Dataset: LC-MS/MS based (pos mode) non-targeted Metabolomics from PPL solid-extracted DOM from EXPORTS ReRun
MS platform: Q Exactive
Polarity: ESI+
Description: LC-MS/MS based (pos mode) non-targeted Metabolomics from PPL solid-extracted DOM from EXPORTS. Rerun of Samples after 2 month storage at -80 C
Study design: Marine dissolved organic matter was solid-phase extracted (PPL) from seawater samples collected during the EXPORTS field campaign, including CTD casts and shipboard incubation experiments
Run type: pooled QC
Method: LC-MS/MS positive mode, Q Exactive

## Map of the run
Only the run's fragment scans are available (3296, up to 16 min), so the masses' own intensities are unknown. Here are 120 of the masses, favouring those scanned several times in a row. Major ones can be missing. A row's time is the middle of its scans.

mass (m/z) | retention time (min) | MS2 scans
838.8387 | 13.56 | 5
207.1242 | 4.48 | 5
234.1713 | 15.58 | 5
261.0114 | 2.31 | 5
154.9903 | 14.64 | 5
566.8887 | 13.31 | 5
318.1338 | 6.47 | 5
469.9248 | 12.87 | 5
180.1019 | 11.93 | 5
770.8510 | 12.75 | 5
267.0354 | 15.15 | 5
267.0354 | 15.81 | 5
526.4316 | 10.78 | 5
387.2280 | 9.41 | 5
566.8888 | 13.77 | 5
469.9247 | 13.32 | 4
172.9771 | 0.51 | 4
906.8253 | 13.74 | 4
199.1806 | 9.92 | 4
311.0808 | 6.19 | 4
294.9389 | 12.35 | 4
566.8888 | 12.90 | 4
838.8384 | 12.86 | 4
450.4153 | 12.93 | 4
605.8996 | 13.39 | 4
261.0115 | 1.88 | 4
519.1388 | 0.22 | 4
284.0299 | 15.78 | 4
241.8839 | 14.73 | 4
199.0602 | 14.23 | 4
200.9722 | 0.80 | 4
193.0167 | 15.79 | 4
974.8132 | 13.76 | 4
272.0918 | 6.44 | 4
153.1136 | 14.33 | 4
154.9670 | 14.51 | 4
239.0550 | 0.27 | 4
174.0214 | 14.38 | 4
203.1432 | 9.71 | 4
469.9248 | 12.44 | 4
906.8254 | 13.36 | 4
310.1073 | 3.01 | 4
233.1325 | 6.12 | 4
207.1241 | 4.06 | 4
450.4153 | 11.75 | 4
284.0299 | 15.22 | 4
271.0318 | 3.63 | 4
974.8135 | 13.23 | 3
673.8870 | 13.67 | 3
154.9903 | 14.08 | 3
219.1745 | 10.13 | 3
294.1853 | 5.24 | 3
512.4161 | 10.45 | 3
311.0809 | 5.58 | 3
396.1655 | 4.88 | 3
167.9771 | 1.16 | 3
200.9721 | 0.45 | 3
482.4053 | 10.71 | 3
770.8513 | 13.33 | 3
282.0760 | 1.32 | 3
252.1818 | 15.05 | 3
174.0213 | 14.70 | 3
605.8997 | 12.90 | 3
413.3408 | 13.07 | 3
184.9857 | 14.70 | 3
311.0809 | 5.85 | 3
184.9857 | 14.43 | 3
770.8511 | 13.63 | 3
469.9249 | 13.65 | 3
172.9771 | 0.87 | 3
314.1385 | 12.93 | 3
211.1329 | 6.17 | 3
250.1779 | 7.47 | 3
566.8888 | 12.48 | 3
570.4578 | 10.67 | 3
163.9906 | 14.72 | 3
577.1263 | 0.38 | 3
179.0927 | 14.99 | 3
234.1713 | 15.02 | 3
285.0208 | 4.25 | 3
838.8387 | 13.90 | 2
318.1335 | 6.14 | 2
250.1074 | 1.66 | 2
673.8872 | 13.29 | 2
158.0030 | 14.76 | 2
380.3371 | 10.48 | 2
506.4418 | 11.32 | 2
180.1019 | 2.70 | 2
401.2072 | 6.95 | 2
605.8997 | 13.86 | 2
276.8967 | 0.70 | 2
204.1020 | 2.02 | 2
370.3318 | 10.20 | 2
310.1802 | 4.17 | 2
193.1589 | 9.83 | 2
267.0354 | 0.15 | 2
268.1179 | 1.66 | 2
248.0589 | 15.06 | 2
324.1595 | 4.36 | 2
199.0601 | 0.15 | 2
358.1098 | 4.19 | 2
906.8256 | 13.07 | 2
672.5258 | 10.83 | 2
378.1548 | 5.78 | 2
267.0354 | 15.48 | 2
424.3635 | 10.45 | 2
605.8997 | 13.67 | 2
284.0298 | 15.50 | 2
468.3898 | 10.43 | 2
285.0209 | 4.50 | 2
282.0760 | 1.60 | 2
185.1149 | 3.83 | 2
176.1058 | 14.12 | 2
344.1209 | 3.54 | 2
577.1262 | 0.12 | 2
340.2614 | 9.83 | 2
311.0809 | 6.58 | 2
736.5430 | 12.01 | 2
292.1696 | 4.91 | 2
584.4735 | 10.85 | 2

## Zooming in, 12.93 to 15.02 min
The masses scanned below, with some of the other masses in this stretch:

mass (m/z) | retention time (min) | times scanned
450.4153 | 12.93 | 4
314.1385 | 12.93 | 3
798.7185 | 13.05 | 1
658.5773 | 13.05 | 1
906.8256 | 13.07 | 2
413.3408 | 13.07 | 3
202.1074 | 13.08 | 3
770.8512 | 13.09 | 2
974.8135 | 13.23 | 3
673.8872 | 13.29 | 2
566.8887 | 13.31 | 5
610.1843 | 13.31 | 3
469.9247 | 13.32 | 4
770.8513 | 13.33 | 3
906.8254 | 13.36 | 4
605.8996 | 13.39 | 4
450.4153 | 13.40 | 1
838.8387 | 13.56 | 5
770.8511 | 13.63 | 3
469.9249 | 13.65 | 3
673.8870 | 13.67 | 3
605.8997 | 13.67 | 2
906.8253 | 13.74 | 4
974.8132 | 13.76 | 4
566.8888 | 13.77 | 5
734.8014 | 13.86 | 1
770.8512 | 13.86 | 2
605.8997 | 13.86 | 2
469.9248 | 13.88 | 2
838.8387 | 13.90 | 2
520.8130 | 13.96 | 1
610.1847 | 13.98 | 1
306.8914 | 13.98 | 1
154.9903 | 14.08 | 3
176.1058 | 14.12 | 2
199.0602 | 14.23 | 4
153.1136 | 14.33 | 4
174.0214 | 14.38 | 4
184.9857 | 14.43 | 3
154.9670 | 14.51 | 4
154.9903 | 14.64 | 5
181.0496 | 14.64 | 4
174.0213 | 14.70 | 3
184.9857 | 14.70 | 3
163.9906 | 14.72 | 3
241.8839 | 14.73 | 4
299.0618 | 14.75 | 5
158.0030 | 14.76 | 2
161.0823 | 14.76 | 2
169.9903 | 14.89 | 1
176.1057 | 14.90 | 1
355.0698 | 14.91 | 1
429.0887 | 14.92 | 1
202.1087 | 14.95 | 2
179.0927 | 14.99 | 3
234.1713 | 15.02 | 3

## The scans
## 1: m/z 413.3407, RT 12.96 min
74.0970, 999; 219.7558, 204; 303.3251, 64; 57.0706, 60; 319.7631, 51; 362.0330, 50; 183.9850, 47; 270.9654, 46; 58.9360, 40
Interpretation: Formula: undetermined. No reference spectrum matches.

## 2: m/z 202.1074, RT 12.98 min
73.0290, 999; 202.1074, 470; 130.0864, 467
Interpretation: Composition C9H16NO4+; not identified further. Estimated probability 0.99.
Annotated peaks:
73.0290 C3H5O2+
130.0864 C6H12NO2+
202.1074 C9H16NO4+ precursor

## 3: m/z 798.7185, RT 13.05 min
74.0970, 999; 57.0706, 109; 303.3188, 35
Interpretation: Formula: undetermined. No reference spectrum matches.

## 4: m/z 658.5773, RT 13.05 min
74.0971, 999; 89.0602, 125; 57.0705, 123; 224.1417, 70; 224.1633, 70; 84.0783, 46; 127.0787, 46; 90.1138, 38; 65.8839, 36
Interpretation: Ion formula probably C42H76NO4+. Estimated probability 0.56.
Annotated peaks:
57.0705 C4H9+
74.0971 C4H12N+

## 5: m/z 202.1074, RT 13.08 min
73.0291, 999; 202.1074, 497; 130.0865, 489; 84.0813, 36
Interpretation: Composition C9H16NO4+; not identified further. Estimated probability 0.99. Class: Carboxylic acids and derivatives.
Annotated peaks:
73.0291 C3H5O2+
130.0865 C6H12NO2+
202.1074 C9H16NO4+ precursor

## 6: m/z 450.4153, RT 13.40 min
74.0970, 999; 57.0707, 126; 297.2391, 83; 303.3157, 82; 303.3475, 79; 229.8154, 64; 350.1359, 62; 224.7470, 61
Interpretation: Formula: undetermined. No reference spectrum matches.

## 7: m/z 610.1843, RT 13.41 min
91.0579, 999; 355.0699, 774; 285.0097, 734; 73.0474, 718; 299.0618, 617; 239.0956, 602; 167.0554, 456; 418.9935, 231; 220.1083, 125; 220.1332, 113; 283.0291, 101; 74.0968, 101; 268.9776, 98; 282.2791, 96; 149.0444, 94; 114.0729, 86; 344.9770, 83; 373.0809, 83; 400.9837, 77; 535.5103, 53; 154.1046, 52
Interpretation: Likely siloxane background ion. Estimated probability 0.95.

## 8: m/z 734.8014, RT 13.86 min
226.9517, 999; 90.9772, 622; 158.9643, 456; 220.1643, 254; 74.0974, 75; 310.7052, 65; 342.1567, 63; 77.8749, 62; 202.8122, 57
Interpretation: Likely salt cluster ion: C8H4O10Cl2F12Na6K+. Estimated probability 0.60.

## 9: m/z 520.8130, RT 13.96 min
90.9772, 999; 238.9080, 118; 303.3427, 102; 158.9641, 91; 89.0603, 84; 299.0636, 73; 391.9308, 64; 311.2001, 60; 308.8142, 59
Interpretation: Likely inorganic or metal-containing ion. Estimated probability 0.65.

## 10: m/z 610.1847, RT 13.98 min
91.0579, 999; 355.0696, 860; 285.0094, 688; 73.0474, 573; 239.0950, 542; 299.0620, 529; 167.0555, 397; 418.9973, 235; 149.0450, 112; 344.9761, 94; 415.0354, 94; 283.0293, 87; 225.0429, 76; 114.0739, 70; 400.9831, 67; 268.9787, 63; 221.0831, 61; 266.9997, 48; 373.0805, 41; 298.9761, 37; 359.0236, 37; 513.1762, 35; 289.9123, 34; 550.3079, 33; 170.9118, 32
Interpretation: Likely siloxane background ion. Estimated probability 0.95.

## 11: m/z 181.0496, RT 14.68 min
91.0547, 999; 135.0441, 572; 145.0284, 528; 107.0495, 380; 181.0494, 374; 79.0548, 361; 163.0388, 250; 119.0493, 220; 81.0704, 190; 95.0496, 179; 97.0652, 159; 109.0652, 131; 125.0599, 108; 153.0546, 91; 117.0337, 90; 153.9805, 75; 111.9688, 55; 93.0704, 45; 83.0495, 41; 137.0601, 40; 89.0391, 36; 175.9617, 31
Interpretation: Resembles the [M+H]+ spectrum of Cantharidin (CC12C(=O)OC(=O)C1(C)C1CCC2O1, m/z 197.0808); the precursor differs by -CH4. (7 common, 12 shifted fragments) That gives C9H8O4 ([M+H]+). The scaffold is a hypothesis.
Annotated peaks:
79.0548 C6H7+
81.0704 C6H9+
83.0495 C5H7O+
89.0391 C7H5+
91.0547 C7H7+
93.0704 C7H9+
95.0496 C6H7O+
107.0495 C7H7O+
109.0652 C7H9O+
117.0337 C8H5O+
125.0599 C7H9O2+
135.0441 C8H7O2+
137.0601 C8H9O2+
153.0546 C8H9O3+
163.0388 C9H7O3+
181.0494 C9H9O4+ precursor

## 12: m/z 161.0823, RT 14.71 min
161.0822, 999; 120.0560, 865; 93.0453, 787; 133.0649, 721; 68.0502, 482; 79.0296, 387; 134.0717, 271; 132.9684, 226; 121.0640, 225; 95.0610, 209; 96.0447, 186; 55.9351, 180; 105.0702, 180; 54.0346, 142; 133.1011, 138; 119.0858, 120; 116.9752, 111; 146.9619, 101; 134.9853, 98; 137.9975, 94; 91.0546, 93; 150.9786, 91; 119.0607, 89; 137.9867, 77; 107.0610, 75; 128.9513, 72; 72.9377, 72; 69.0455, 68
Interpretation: Composition C8H9N4+; not identified further. Estimated probability 1.00.
Annotated peaks:
54.0346 C3H4N+
68.0502 C4H6N+
69.0455 C3H5N2+
79.0296 C4H3N2+
93.0453 C5H5N2+
95.0610 C5H7N2+
107.0610 C6H7N2+
119.0607 C7H7N2+
120.0560 C6H6N3+
121.0640 C6H7N3+•
134.0717 C7H8N3+
161.0822 C8H9N4+ precursor

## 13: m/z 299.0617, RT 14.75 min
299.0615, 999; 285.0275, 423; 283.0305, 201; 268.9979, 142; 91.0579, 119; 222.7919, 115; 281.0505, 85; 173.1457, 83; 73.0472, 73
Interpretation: Likely metal adduct ion. Estimated probability 0.52.

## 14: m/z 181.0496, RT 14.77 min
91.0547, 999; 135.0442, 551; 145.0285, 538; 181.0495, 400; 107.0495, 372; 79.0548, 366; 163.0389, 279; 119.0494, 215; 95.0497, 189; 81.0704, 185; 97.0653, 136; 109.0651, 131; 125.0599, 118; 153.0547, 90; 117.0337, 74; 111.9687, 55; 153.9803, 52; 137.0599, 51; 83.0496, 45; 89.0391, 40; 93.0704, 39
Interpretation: Level 3: related to the [M+H]+ ion of Cantharidin, CC12C(=O)OC(=O)C1(C)C1CCC2O1, with -CH4 (-16.0313 Da). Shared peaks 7, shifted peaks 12. Formula C9H8O4, [M+H]+. The link is tentative.
Annotated peaks:
79.0548 C6H7+
81.0704 C6H9+
83.0496 C5H7O+
89.0391 C7H5+
91.0547 C7H7+
93.0704 C7H9+
95.0497 C6H7O+
107.0495 C7H7O+
109.0651 C7H9O+
117.0337 C8H5O+
125.0599 C7H9O2+
135.0442 C8H7O2+
137.0599 C8H9O2+
153.0547 C8H9O3+
163.0389 C9H7O3+
181.0495 C9H9O4+ precursor

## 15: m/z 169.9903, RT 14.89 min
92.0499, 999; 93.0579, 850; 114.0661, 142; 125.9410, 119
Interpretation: Likely inorganic or metal-containing ion. A better scan would help confirm this. Estimated probability 0.78.

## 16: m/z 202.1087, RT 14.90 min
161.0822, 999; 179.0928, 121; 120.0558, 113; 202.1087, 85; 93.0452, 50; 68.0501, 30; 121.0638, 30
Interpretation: Composition C10H12N5+; not identified further. Estimated probability 1.00.
Annotated peaks:
93.0452 C5H5N2+
120.0558 C6H6N3+
161.0822 C8H9N4+
202.1087 C10H12N5+ precursor

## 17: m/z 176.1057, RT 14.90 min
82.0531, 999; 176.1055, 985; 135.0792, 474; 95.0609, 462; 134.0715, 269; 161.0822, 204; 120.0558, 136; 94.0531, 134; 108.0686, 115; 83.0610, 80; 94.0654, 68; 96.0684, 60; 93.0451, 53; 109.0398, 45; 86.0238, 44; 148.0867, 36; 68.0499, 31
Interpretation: Formula: undetermined. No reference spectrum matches.

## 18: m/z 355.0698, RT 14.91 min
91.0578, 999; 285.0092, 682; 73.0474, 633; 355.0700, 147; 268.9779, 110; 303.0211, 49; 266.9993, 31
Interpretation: Likely siloxane background ion. Estimated probability 0.95.

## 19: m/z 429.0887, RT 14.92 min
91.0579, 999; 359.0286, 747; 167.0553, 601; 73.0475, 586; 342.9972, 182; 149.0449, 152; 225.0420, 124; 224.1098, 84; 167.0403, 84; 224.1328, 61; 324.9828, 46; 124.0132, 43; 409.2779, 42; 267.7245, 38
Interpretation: Likely siloxane background ion. Estimated probability 0.95.

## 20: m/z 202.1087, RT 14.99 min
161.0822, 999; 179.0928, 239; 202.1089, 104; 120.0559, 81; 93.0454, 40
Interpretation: Composition C10H12N5+; not identified further. Estimated probability 1.00.
Annotated peaks:
120.0559 C6H6N3+
161.0822 C8H9N4+
202.1089 C10H12N5+ precursor

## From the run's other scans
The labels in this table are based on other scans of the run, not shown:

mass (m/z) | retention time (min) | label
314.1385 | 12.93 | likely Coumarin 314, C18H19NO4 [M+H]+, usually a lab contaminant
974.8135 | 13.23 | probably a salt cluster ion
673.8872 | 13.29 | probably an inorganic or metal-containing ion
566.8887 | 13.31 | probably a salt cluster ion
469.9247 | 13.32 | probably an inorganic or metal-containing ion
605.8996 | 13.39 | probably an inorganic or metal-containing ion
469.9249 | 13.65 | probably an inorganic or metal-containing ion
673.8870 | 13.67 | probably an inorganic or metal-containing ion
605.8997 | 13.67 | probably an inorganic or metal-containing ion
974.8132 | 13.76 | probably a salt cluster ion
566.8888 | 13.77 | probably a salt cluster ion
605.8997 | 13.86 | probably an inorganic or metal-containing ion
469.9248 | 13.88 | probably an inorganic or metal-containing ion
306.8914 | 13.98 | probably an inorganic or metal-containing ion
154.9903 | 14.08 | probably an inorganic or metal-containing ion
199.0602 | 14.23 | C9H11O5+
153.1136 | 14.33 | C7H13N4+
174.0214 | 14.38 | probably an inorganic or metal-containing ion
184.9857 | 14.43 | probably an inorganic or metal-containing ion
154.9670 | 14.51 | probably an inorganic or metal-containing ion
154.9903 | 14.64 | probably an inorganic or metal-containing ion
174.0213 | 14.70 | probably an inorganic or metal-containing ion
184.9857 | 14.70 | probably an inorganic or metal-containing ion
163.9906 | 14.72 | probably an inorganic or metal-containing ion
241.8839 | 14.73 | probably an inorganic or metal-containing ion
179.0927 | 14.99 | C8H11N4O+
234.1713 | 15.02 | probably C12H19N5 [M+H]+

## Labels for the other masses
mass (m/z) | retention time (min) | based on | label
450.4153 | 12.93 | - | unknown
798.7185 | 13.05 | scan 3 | unknown
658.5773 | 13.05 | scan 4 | tentatively C42H76NO4+
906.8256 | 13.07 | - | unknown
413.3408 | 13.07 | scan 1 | unknown
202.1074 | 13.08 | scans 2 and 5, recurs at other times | C9H16NO4+ (perhaps background, or a peak's tail)
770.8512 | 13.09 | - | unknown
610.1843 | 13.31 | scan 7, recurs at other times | probably a siloxane background ion (perhaps background, or a peak's tail)
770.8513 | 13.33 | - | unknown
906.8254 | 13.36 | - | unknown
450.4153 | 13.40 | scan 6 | unknown
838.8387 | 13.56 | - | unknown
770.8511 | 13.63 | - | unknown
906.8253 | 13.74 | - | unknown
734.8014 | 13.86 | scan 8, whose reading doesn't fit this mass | unknown
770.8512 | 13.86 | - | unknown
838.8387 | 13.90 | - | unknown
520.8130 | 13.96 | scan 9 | probably an inorganic or metal-containing ion
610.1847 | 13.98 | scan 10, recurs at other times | probably a siloxane background ion (perhaps background, or a peak's tail)
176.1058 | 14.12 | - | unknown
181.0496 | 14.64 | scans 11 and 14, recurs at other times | probably C9H8O4 [M+H]+ (perhaps background, or a peak's tail)
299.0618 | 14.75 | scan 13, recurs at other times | probably a metal adduct ion (perhaps background, or a peak's tail)
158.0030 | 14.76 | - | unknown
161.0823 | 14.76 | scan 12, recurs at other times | C8H9N4+ (perhaps background, or a peak's tail)
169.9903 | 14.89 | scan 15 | probably an inorganic or metal-containing ion
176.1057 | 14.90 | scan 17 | unknown
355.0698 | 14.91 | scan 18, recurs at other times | probably a siloxane background ion (perhaps background, or a peak's tail)
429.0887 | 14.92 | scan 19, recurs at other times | probably a siloxane background ion (perhaps background, or a peak's tail)
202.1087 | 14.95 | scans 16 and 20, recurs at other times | C10H12N5+ (perhaps background, or a peak's tail)